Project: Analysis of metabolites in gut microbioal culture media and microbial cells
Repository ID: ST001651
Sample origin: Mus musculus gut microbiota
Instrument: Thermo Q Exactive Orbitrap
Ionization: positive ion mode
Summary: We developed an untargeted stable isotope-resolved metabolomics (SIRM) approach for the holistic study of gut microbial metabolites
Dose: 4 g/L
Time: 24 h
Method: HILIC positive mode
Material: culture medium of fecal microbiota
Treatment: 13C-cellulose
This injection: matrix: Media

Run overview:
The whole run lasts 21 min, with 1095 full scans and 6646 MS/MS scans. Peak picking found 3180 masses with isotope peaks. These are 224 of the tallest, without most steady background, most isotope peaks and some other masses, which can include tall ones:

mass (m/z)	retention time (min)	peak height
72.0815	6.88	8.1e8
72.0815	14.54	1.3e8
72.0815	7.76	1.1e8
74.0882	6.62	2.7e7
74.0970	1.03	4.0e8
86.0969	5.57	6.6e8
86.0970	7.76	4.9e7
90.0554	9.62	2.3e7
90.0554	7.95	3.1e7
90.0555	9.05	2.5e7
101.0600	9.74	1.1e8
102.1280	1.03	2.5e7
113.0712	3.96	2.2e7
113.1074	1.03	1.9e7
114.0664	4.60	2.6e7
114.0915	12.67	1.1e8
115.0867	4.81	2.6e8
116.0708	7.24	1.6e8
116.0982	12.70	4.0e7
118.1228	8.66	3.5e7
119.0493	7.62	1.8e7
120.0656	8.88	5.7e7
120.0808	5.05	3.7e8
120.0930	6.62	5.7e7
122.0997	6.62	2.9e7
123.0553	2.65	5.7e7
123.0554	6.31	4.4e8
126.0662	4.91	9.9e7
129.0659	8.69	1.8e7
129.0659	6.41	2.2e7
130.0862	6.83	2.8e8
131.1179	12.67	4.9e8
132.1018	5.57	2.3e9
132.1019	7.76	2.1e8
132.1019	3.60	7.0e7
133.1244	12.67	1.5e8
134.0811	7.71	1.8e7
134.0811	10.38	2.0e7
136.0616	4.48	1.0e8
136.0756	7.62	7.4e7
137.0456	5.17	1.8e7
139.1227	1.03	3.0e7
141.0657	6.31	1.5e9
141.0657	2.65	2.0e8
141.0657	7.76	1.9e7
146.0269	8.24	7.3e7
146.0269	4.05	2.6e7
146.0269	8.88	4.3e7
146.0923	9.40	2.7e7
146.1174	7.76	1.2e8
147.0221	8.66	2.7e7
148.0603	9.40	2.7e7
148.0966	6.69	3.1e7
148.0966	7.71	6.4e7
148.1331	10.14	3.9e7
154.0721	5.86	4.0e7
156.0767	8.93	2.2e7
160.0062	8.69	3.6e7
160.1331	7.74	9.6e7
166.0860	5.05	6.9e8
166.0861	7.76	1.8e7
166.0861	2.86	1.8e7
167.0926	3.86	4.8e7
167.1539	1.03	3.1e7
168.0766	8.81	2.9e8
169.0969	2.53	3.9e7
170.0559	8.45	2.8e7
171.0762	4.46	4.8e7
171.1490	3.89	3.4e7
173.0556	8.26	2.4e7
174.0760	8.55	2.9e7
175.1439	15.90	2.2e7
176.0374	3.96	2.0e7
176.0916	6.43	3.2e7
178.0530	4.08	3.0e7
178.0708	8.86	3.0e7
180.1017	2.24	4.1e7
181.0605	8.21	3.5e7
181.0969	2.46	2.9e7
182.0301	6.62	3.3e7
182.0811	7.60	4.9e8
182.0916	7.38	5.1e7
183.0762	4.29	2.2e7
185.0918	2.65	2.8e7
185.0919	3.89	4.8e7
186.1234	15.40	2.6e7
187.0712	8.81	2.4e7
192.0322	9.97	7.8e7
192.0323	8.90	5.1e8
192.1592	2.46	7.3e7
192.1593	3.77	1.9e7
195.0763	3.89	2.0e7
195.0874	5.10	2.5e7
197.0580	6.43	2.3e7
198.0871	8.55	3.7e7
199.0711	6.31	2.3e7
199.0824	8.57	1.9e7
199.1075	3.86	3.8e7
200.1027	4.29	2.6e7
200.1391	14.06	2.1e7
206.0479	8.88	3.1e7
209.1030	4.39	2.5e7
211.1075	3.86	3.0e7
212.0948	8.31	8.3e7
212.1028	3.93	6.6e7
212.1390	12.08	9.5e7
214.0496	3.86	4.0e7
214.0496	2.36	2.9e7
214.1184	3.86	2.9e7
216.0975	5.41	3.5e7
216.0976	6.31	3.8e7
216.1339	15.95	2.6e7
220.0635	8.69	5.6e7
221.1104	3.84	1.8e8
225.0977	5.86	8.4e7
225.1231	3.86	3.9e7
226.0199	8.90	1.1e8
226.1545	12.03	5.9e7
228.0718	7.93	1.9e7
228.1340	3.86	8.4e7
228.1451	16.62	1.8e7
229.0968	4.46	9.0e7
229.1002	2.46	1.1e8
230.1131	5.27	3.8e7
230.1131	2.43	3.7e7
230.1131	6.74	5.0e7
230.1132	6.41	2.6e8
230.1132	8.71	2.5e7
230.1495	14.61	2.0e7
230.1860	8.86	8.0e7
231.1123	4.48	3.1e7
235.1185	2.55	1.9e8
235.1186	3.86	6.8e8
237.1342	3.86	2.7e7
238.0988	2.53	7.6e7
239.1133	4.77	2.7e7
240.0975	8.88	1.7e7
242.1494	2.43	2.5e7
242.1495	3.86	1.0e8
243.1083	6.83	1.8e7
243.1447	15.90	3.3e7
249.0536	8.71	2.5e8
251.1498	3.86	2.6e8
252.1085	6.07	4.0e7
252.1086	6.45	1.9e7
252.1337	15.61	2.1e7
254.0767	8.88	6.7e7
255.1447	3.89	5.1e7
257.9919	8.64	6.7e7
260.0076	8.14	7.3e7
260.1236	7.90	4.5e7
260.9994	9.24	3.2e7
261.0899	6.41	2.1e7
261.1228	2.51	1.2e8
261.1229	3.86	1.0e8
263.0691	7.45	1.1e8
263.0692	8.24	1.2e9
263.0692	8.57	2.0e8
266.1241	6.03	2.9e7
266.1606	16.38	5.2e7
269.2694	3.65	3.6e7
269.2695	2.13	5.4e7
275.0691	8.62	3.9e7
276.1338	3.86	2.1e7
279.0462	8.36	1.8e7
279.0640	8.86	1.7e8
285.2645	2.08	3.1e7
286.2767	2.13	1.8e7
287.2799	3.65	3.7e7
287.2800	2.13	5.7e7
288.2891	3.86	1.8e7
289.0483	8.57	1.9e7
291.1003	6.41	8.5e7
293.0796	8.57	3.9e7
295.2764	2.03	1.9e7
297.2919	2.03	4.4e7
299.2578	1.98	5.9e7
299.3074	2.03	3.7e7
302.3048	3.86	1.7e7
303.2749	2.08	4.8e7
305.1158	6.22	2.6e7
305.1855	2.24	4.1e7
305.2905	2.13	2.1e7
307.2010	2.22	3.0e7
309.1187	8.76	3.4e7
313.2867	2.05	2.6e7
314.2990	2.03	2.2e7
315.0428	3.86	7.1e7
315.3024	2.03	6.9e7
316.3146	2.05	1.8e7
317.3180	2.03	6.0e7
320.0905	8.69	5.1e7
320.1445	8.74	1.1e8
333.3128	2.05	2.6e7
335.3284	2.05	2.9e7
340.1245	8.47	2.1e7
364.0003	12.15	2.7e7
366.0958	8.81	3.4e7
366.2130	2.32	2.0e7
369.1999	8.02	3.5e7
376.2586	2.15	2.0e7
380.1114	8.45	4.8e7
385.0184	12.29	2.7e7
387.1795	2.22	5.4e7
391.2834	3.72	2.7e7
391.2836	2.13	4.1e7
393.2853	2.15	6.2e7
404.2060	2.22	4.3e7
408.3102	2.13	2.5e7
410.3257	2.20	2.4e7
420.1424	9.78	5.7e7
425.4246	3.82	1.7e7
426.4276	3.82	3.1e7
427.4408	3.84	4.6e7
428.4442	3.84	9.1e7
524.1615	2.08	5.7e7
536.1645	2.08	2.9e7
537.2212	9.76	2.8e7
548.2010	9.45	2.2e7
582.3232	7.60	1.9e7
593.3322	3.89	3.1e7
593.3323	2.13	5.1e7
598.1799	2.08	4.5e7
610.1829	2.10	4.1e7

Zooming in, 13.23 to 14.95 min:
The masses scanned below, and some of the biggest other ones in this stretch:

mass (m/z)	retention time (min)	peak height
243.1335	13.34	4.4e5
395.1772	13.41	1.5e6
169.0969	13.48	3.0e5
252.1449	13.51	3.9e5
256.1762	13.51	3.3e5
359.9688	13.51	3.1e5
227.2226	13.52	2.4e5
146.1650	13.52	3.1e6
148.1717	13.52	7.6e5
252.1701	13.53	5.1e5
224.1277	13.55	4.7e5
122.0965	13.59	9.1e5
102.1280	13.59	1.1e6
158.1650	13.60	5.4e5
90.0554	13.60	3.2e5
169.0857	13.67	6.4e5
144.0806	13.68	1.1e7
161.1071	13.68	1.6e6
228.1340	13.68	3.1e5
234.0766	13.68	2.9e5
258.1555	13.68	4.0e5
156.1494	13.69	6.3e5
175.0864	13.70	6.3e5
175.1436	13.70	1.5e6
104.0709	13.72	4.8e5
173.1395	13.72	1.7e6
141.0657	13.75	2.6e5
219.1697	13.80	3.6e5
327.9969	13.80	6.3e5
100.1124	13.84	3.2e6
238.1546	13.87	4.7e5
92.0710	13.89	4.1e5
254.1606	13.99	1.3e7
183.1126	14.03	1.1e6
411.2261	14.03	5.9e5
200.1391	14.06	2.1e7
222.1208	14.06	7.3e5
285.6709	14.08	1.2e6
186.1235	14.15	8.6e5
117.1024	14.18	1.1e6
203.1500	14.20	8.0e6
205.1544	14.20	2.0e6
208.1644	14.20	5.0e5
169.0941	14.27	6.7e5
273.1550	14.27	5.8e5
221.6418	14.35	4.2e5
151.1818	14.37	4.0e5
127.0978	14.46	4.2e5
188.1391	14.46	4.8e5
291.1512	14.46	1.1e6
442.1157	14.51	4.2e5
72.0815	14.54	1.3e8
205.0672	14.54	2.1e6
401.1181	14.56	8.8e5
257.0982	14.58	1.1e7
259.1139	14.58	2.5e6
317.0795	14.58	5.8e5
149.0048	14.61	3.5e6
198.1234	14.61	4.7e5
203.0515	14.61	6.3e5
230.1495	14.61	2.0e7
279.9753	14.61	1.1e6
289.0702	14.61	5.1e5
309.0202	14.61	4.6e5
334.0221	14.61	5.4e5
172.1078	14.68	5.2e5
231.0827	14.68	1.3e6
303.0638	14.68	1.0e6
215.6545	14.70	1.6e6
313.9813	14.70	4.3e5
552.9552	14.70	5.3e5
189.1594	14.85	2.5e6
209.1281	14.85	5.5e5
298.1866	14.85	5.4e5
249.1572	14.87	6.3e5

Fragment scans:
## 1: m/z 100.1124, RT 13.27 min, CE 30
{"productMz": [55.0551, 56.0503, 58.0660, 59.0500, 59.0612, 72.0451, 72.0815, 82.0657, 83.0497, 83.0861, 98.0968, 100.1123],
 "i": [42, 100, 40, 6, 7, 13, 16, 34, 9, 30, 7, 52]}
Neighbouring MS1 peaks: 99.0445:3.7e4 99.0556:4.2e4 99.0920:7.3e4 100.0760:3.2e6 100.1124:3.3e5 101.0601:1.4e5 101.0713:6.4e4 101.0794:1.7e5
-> Ion C6H14N+, likely [M+H]+ of C6H13N; structure open. The spectrum may be mixed.
Possible structures for C6H13N [M+H]+ (probability):
  7% Hexamethyleneimine, C1CCCNCC1
  4% 4-Methylpiperidine, CC1CCNCC1
  89% none of these
Peak assignments:
  m/z 100.1123 C6H14N+ (precursor)
  m/z 83.0861 C6H11+ (loss of NH3)
  m/z 72.0815 C4H10N+ (loss of C2H4)
  m/z 58.0660 C3H8N+ (loss of C3H6)
  m/z 56.0503 C3H6N+ (loss of C3H8)
  m/z 55.0551 C4H7+ (loss of C2H7N)

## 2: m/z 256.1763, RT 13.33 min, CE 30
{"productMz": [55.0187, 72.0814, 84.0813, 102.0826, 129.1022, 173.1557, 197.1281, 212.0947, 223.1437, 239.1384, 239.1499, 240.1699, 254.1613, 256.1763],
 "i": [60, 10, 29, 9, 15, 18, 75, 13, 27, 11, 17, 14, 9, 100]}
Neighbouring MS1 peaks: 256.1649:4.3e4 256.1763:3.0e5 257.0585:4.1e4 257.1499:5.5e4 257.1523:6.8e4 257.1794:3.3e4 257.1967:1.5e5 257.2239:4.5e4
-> Best formula C11H21N5O2 as [M+H]+; not identified further.
Peak assignments:
  m/z 256.1763 C11H22N5O2+ (precursor)
  m/z 239.1499 C11H19N4O2+ (loss of NH3)
  m/z 223.1437 C10H17N5O+•
  m/z 197.1281 C10H17N2O2+ (loss of CH5N3)
  m/z 129.1022 C6H13N2O+
  m/z 84.0813 C5H10N+
  m/z 72.0814 C4H10N+
  m/z 55.0187 C3H3O+

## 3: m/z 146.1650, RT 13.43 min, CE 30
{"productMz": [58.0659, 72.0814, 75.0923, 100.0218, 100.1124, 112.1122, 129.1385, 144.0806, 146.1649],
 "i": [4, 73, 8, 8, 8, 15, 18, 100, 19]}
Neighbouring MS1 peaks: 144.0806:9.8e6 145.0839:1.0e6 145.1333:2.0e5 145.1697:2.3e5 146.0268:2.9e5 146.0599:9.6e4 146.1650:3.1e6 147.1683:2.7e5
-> [M+H]+ of C7H19N3; best candidate, uncertain: spermidine, NCCCCNCCCN.

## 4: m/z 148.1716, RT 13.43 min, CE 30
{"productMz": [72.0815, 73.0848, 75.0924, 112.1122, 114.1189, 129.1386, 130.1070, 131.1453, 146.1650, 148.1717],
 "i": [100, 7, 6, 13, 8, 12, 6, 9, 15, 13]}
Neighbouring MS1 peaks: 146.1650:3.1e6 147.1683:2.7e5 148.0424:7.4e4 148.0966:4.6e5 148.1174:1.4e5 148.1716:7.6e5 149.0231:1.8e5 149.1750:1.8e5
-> [M+H]+ of C7H19N3; best candidate, uncertain: spermidine, NCCCCNCCCN. Class: Organonitrogen compounds. The selected precursor is its M+2 isotope peak.

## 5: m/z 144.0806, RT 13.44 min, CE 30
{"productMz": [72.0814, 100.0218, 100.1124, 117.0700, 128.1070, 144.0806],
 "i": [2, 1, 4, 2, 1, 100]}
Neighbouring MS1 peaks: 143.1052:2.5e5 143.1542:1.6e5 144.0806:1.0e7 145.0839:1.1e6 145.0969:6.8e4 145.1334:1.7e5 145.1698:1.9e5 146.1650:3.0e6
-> Composition C10H10N+; not identified further.

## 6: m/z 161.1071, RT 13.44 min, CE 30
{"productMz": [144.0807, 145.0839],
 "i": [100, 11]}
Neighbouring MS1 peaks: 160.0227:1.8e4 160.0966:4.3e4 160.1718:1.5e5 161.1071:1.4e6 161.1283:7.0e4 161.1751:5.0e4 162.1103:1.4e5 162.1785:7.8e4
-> Ion C10H13N2+, likely [M+H]+ of C10H12N2; structure open. Class: Indoles and derivatives.
Possible structures for C10H12N2 [M+H]+ (probability):
  45% Tryptamine, NCCc1c[nH]c2ccccc12
  55% none of these
Peak assignments:
  m/z 144.0807 C10H10N+ (loss of NH3)

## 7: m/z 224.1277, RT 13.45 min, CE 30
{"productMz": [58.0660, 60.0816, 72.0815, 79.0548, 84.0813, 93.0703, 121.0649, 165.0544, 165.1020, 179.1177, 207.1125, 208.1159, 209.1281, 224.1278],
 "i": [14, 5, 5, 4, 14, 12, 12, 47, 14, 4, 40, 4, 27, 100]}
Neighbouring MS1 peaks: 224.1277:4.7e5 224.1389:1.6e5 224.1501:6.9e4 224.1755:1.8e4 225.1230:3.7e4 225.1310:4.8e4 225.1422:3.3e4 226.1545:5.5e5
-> Tentative composition C12H18NO3+. This scan alone may not settle the call.
Peak assignments:
  m/z 224.1278 C12H18NO3+ (precursor)
  m/z 165.0544 C9H9O3+ (loss of C3H9N)
  m/z 121.0649 C8H9O+
  m/z 93.0703 C7H9+
  m/z 84.0813 C5H10N+
  m/z 79.0548 C6H7+
  m/z 72.0815 C4H10N+
  m/z 60.0816 C3H10N+
  m/z 58.0660 C3H8N+

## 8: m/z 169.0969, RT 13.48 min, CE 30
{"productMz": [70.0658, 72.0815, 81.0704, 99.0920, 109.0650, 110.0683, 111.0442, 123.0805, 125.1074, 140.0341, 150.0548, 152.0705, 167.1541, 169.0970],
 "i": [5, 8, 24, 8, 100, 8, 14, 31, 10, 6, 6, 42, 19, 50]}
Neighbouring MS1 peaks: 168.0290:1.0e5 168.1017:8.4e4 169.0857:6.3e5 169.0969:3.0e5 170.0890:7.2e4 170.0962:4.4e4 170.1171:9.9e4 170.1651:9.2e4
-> Ion C8H13N2O2+, likely [M+H]+ of C8H12N2O2; structure open. The spectrum may be mixed.
Peak assignments:
  m/z 169.0970 C8H13N2O2+ (precursor)
  m/z 152.0705 C8H10NO2+ (loss of NH3)
  m/z 125.1074 C7H13N2+ (loss of CO2)
  m/z 111.0442 C6H7O2+ (loss of C2H6N2)
  m/z 109.0650 C7H9O+ (loss of CH4N2O)
  m/z 99.0920 C5H11N2+ (loss of C3H2O2)
  m/z 81.0704 C6H9+ (loss of C2H4N2O2)
  m/z 72.0815 C4H10N+ (loss of C4H3NO2)
  m/z 70.0658 C4H8N+ (loss of C4H5NO2)

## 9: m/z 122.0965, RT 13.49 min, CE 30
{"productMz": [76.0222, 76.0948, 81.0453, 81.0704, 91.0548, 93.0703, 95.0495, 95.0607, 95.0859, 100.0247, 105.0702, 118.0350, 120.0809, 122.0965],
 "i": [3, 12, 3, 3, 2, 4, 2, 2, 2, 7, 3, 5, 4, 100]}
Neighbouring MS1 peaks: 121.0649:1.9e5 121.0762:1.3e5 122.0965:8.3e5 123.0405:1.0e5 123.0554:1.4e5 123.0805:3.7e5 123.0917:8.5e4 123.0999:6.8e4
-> Tentative composition C8H12N+. This ion alone may not settle the call.

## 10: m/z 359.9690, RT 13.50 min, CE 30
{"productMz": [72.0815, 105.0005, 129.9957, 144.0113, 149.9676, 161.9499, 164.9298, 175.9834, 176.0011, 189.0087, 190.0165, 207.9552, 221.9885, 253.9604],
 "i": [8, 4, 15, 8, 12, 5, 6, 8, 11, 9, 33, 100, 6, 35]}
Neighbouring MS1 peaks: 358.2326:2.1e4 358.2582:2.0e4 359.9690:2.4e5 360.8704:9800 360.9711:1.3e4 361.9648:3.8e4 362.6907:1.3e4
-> Small ions: 72.0815 C4H10N+. Formula candidates: C8H10NO11S2+, score 0.30; C8H12NO9P2S+, score 0.08.

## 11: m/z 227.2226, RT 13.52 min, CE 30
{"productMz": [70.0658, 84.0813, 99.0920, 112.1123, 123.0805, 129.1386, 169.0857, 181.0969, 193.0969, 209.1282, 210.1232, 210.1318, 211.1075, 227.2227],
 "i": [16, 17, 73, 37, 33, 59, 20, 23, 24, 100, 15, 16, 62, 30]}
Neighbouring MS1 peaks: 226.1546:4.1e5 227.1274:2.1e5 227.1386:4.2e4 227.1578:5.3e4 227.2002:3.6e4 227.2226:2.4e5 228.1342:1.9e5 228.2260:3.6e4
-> Small ions: 129.1386 C7H17N2+, 112.1123 C7H14N+, 99.0920 C5H11N2+, 84.0813 C5H10N+, 70.0658 C4H8N+. The spectrum may be mixed.

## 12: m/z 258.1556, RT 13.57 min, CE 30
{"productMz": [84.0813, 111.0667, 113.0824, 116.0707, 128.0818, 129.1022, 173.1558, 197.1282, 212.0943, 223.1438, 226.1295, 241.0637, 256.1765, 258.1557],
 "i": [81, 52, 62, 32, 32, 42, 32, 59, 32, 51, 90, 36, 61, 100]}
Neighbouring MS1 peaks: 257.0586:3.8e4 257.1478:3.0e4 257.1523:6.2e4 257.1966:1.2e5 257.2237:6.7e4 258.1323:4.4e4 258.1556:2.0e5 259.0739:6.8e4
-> Tentative composition C10H20N5O3+. The call may need more than this one scan.
Peak assignments:
  m/z 258.1557 C10H20N5O3+ (precursor)
  m/z 226.1295 C9H16N5O2+ (loss of CH4O)
  m/z 223.1438 C10H17N5O+•
  m/z 129.1022 C6H13N2O+
  m/z 128.0818 C5H10N3O+
  m/z 116.0707 C5H10NO2+
  m/z 113.0824 C4H9N4+
  m/z 111.0667 C4H7N4+
  m/z 84.0813 C5H10N+

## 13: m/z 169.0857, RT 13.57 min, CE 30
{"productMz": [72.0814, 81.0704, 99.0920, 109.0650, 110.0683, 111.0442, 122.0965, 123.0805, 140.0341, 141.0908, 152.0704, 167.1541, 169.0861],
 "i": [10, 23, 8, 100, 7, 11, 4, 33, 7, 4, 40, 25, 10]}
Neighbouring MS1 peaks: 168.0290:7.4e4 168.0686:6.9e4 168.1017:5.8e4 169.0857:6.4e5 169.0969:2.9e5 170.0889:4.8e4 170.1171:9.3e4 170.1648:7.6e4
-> Ion C9H13O3+, likely [M+H]+ of C9H12O3; structure open.
Peak assignments:
  m/z 169.0861 C9H13O3+ (precursor)
  m/z 141.0908 C8H13O2+ (loss of CO)
  m/z 123.0805 C8H11O+ (loss of CH2O2)
  m/z 111.0442 C6H7O2+ (loss of C3H6O)
  m/z 109.0650 C7H9O+ (loss of C2H4O2)
  m/z 81.0704 C6H9+ (loss of C3H4O3)

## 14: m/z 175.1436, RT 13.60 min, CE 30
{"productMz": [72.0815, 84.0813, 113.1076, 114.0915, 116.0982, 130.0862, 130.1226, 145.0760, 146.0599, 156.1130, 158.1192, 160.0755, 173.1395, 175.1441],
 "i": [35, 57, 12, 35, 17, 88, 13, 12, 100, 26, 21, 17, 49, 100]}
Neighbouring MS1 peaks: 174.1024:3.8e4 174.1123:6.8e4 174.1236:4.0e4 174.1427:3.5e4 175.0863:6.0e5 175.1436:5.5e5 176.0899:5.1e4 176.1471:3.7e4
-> Ion C8H19N2O2+, likely [M+H]+ of C8H18N2O2; structure open. The spectrum may be mixed.

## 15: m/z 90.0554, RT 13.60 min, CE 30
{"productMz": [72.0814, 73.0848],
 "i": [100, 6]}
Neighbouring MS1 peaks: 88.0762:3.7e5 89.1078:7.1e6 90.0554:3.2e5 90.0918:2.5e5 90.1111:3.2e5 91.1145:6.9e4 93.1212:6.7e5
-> Composition C3H8NO2+; not identified further. Much of the strong signal is not assigned to this ion. The spectrum may be mixed.

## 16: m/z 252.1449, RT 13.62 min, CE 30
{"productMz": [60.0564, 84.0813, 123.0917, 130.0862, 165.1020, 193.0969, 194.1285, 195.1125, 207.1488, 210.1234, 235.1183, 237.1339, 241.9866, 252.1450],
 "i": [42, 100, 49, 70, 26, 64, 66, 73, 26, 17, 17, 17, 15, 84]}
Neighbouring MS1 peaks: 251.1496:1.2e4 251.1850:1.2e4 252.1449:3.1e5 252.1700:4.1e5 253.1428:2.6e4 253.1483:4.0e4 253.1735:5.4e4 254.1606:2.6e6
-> Formula candidates: C11H18N5O2+, score 0.79. The first would be C11H17N5O2 as [M+H]+. If C11H18N5O2+: assigned product ions: 235.1183 C11H15N4O2+, 210.1234 C10H16N3O2+, 195.1125 C10H15N2O2+, 194.1285 C10H16N3O+, 193.0969 C10H13N2O2+, 165.1020 C9H13N2O+, 130.0862 C6H12NO2+, 123.0917 C7H11N2+, 84.0813 C5H10N+. The spectrum may be mixed.

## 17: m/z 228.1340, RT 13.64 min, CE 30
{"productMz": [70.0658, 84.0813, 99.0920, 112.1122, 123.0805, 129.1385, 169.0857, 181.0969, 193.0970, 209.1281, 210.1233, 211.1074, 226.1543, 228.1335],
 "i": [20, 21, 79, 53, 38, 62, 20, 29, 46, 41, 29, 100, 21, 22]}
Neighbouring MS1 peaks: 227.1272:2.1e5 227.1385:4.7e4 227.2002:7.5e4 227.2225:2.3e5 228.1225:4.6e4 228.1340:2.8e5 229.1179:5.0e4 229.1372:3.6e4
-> Composition C10H18N3O3+; not identified further.
Peak assignments:
  m/z 228.1335 C10H18N3O3+ (precursor)
  m/z 211.1074 C10H15N2O3+ (loss of NH3)
  m/z 210.1233 C10H16N3O2+ (loss of H2O)
  m/z 193.0970 C10H13N2O2+ (loss of H2O + NH3)
  m/z 181.0969 C9H13N2O2+ (loss of CH5NO)
  m/z 169.0857 C9H13O3+ (loss of CH5N3)
  m/z 129.1385 C7H17N2+ (loss of C3HNO3)
  m/z 123.0805 C8H11O+
  m/z 112.1122 C7H14N+
  m/z 99.0920 C5H11N2+
  m/z 84.0813 C5H10N+
  m/z 70.0658 C4H8N+

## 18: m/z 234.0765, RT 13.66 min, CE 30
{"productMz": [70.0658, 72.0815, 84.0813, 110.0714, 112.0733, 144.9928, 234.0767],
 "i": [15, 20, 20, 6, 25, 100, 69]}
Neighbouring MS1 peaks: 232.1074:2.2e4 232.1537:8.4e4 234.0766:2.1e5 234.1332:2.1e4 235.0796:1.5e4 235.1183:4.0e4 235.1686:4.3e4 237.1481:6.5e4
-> Ion C7H17NNaO4S+, likely [M+Na]+ of C7H17NO4S; structure open. Class: Organic sulfonic acids and derivatives.
Possible structures for C7H17NO4S [M+Na]+ (probability):
  40% C[N+](C)(CCO)CCCS(=O)(=O)[O-]
  4% CCN(CCO)CCCS(=O)(=O)O (in silico)
  56% none of these
Peak assignments:
  m/z 234.0767 C7H17NNaO4S+ (precursor)
  m/z 144.9928 C3H6NaO3S+ (loss of C4H11NO)
  m/z 112.0733 C4H11NNaO+
  m/z 84.0813 C5H10N+
  m/z 72.0815 C4H10N+
  m/z 70.0658 C4H8N+

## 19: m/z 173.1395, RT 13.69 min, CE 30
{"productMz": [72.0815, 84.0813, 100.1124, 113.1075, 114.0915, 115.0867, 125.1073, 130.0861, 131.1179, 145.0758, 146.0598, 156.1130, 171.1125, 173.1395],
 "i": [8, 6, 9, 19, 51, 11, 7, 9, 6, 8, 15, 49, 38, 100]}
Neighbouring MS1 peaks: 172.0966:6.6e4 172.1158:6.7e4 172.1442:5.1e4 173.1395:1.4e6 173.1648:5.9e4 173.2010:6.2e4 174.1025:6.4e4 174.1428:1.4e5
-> [M+H]+ of C7H16N4O; a weak lead is Acetylagmatine, CC(=O)NCCCCNC(=N)N or something close to it. Class: Carboxylic acids and derivatives.
Possible structures for C7H16N4O [M+H]+ (probability):
  27% Acetylagmatine, CC(=O)NCCCCNC(=N)N
  73% none of these
Peak assignments:
  m/z 173.1395 C7H17N4O+ (precursor)
  m/z 156.1130 C7H14N3O+ (loss of NH3)
  m/z 131.1179 C6H15N2O+ (loss of CH2N2)
  m/z 115.0867 C5H11N2O+ (loss of C2H6N2)
  m/z 114.0915 C6H12NO+ (loss of CH5N3)
  m/z 113.1075 C6H13N2+ (loss of CH4N2O)
  m/z 100.1124 C6H14N+ (loss of CH3N3O)
  m/z 84.0813 C5H10N+ (loss of C2H7N3O)
  m/z 72.0815 C4H10N+

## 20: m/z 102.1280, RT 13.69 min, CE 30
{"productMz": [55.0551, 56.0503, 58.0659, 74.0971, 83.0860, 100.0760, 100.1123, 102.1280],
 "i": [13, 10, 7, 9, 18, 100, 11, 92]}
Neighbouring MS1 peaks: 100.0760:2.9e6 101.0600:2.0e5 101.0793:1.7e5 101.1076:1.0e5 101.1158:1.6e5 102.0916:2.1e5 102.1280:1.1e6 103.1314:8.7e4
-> Tentative composition C6H16N+.

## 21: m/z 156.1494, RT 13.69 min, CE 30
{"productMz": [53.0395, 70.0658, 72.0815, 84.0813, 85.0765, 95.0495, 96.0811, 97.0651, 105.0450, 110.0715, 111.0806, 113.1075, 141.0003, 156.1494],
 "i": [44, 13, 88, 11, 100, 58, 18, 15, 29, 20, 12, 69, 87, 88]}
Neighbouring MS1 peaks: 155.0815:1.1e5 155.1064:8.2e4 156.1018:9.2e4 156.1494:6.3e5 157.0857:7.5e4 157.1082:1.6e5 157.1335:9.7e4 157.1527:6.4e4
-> Tentative composition C8H18N3+.
Peak assignments:
  m/z 156.1494 C8H18N3+ (precursor)
  m/z 113.1075 C6H13N2+ (loss of C2H5N)
  m/z 96.0811 C6H10N+ (loss of C2H8N2)
  m/z 85.0765 C4H9N2+ (loss of C4H9N)
  m/z 84.0813 C5H10N+ (loss of C3H8N2)
  m/z 72.0815 C4H10N+ (loss of C4H8N2)
  m/z 70.0658 C4H8N+ (loss of C4H10N2)
  m/z 53.0395 C4H5+

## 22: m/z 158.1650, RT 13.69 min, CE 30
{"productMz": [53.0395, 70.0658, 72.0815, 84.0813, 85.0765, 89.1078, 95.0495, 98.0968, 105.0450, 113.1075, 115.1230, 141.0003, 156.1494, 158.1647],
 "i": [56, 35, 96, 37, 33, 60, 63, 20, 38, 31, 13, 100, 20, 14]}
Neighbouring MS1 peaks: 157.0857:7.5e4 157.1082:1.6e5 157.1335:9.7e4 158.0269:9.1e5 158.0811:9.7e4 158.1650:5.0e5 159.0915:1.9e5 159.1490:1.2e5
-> Composition C8H20N3+; not identified further. The spectrum may be mixed.
Peak assignments:
  m/z 158.1647 C8H20N3+ (precursor)
  m/z 115.1230 C6H15N2+ (loss of C2H5N)
  m/z 113.1075 C6H13N2+ (loss of C2H7N)
  m/z 98.0968 C6H12N+ (loss of C2H8N2)
  m/z 89.1078 C4H13N2+ (loss of C4H7N)
  m/z 85.0765 C4H9N2+ (loss of C4H11N)
  m/z 84.0813 C5H10N+ (loss of C3H10N2)
  m/z 72.0815 C4H10N+ (loss of C4H10N2)
  m/z 70.0658 C4H8N+ (loss of C4H12N2)
  m/z 53.0395 C4H5+

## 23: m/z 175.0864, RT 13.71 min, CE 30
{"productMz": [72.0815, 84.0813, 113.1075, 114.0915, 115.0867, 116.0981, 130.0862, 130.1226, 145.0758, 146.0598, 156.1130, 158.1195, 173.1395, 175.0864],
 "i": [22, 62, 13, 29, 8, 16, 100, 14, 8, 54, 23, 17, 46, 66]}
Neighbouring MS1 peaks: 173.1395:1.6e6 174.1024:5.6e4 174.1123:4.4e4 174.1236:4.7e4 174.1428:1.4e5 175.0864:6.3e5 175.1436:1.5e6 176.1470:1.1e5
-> Tentative composition C10H11N2O+. The spectrum may be mixed.

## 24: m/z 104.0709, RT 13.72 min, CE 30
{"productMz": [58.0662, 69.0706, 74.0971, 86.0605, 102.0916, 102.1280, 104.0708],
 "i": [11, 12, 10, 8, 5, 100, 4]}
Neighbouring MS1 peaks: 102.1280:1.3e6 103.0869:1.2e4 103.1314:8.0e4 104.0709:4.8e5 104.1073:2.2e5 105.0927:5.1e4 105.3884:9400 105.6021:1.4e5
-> Tentative composition C4H10NO2+. Much of the strong signal is not assigned to this ion.

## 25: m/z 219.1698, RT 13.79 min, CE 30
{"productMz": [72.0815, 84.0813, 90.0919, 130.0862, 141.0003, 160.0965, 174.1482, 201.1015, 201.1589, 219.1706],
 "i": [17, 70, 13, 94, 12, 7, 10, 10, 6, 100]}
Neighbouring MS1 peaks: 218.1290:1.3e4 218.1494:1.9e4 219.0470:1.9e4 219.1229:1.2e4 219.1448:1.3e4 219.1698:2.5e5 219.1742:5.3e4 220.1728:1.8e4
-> Ion C10H23N2O3+, likely [M+H]+ of C10H22N2O3; structure open. Class: Carboxylic acids and derivatives.
Possible structures for C10H22N2O3 [M+H]+ (probability):
  5% CCC(O)CNCCCCC(N)C(=O)O (in silico)
  4% CC(O)C(C)NCCCCC(N)C(=O)O (in silico)
  3% NC(CCCCNCCCCO)C(=O)O (in silico)
  88% none of these
Peak assignments:
  m/z 219.1706 C10H23N2O3+ (precursor)
  m/z 174.1482 C9H20NO2+ (loss of CH3NO)
  m/z 160.0965 C7H14NO3+ (loss of C3H9N)
  m/z 130.0862 C6H12NO2+ (loss of C4H11NO)
  m/z 90.0919 C4H12NO+
  m/z 84.0813 C5H10N+
  m/z 72.0815 C4H10N+

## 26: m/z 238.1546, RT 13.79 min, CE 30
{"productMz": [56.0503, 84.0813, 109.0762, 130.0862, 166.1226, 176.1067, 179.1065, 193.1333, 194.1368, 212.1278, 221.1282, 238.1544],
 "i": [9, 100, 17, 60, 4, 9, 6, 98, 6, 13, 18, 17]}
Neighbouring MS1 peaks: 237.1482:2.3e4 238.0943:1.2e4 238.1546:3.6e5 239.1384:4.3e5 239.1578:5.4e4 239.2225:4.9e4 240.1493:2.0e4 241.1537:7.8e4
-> Ion C12H20N3O2+, likely [M+H]+ of C12H19N3O2; structure open. Class: Carboxylic acids and derivatives.
Possible structures for C12H19N3O2 [M+H]+ (probability):
  45% 2-amino-6-(pyridin-2-ylmethylamino)hexanoic acid, NC(CCCCNCc1ccccn1)C(=O)O
  9% 1H-azepin-2-yl (2S)-2,6-diaminohexanoate, NCCCCC(N)C(=O)OC1=CC=CC=CN1
  8% 2-amino-6-(pyridin-3-ylmethylamino)hexanoic acid, NC(CCCCNCc1cccnc1)C(=O)O
  7% 2-amino-6-(4-aminoanilino)hexanoic acid, Nc1ccc(NCCCCC(N)C(=O)O)cc1
  31% none of these
Peak assignments:
  m/z 238.1544 C12H20N3O2+ (precursor)
  m/z 221.1282 C12H17N2O2+ (loss of NH3)
  m/z 193.1333 C11H17N2O+ (loss of CH3NO)
  m/z 179.1065 C11H15O2+ (loss of CH5N3)
  m/z 176.1067 C11H14NO+ (loss of CH6N2O)
  m/z 166.1226 C10H16NO+ (loss of C2H4N2O)
  m/z 130.0862 C6H12NO2+
  m/z 109.0762 C6H9N2+
  m/z 84.0813 C5H10N+
  m/z 56.0503 C3H6N+

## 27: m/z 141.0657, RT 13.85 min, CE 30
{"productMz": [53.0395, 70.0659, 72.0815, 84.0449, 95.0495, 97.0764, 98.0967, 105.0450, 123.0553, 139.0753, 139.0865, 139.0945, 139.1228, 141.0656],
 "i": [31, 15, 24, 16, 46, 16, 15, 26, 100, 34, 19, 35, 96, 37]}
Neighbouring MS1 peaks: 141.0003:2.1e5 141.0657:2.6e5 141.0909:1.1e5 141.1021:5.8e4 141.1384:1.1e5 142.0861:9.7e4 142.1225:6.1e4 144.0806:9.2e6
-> Ion C6H9N2O2+, likely [M+H]+ of C6H8N2O2; structure open. The spectrum may be mixed.

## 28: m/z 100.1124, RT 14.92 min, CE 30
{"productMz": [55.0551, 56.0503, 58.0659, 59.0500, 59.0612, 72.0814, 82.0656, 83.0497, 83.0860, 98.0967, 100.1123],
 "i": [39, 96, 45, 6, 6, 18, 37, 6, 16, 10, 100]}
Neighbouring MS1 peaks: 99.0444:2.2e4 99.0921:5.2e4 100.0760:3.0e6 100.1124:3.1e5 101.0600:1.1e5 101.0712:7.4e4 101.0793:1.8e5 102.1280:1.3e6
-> Composition C6H14N+; not identified further. Possibly formed in the source.
Peak assignments:
  m/z 100.1123 C6H14N+ (precursor)
  m/z 83.0860 C6H11+ (loss of NH3)
  m/z 72.0814 C4H10N+ (loss of C2H4)
  m/z 58.0659 C3H8N+ (loss of C3H6)
  m/z 56.0503 C3H6N+ (loss of C3H8)
  m/z 55.0551 C4H7+ (loss of C2H7N)

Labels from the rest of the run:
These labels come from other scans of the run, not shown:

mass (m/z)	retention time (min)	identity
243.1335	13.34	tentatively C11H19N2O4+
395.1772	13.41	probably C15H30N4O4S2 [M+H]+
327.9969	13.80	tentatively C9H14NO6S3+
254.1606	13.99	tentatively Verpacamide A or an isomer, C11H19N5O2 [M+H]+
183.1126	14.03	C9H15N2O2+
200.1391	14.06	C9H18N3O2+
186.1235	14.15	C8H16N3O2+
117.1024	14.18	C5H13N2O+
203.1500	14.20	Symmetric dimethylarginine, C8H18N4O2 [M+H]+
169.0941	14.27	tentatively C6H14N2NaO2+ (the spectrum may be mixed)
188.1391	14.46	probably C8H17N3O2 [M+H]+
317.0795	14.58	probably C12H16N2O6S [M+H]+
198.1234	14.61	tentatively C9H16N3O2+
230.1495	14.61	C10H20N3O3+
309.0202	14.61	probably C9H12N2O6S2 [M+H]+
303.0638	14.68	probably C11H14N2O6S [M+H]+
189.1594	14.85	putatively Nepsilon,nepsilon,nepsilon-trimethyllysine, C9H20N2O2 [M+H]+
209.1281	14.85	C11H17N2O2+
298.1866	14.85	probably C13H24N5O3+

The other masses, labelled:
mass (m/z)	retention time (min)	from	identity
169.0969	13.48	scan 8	probably C8H12N2O2 [M+H]+ (the spectrum may be mixed)
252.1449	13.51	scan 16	unassigned
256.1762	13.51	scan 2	probably C11H21N5O2 [M+H]+
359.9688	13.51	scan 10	unassigned
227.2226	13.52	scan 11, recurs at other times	unassigned (perhaps background, or a peak's tail)
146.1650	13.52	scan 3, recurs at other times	tentatively spermidine, C7H19N3 [M+H]+ (perhaps background, or a peak's tail)
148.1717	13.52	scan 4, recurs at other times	perhaps an isotope peak of C7H20N3+ (perhaps background, or a peak's tail)
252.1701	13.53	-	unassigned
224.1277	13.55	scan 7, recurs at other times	tentatively C12H18NO3+ (perhaps background, or a peak's tail)
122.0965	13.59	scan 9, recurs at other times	tentatively C8H12N+ (perhaps background, or a peak's tail)
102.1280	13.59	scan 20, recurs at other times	tentatively C6H16N+ (perhaps background, or a peak's tail)
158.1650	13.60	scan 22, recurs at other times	C8H20N3+ (the spectrum may be mixed) (perhaps background, or a peak's tail)
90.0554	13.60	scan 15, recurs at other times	probably C3H8NO2+ (the spectrum may be mixed) (perhaps background, or a peak's tail)
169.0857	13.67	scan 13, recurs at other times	probably C9H12O3 [M+H]+ (perhaps background, or a peak's tail)
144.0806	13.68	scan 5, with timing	probably [M+H-NH3]+ of the molecule that gives 161.1071 (C10H12N2)
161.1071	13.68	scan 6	probably C10H12N2 [M+H]+
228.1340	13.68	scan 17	C10H18N3O3+
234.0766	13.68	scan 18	probably C7H17NO4S [M+Na]+
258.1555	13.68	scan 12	tentatively C10H20N5O3+
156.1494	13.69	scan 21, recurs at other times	tentatively C8H18N3+ (perhaps background, or a peak's tail)
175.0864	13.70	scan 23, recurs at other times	tentatively C10H11N2O+ (the spectrum may be mixed) (perhaps background, or a peak's tail)
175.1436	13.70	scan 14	probably C8H18N2O2 [M+H]+ (the spectrum may be mixed)
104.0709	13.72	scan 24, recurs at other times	tentatively C4H10NO2+ (the spectrum may be mixed) (perhaps background, or a peak's tail)
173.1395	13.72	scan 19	tentatively Acetylagmatine or an isomer, C7H16N4O [M+H]+
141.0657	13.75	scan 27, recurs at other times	probably C6H8N2O2 [M+H]+ (the spectrum may be mixed) (perhaps background, or a peak's tail)
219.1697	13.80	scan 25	probably C10H22N2O3 [M+H]+
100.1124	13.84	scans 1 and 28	probably C6H13N [M+H]+ (the spectrum may be mixed)
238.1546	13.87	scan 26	probably C12H19N3O2 [M+H]+
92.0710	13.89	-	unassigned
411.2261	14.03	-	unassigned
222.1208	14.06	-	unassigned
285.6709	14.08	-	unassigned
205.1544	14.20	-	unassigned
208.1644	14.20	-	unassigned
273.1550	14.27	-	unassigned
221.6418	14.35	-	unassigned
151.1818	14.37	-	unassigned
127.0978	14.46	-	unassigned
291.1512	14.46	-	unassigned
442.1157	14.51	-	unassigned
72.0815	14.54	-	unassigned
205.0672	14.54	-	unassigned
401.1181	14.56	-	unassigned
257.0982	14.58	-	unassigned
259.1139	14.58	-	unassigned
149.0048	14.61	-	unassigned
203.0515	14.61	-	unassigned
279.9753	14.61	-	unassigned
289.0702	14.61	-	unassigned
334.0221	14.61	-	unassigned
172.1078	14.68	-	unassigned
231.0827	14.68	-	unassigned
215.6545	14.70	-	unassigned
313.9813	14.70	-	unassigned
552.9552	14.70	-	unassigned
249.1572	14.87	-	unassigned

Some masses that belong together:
- At 13.68 min, 2 masses probably come from one molecule, C10H12N2: 161.1071 [M+H]+ and 144.0806 [M+H-NH3]+.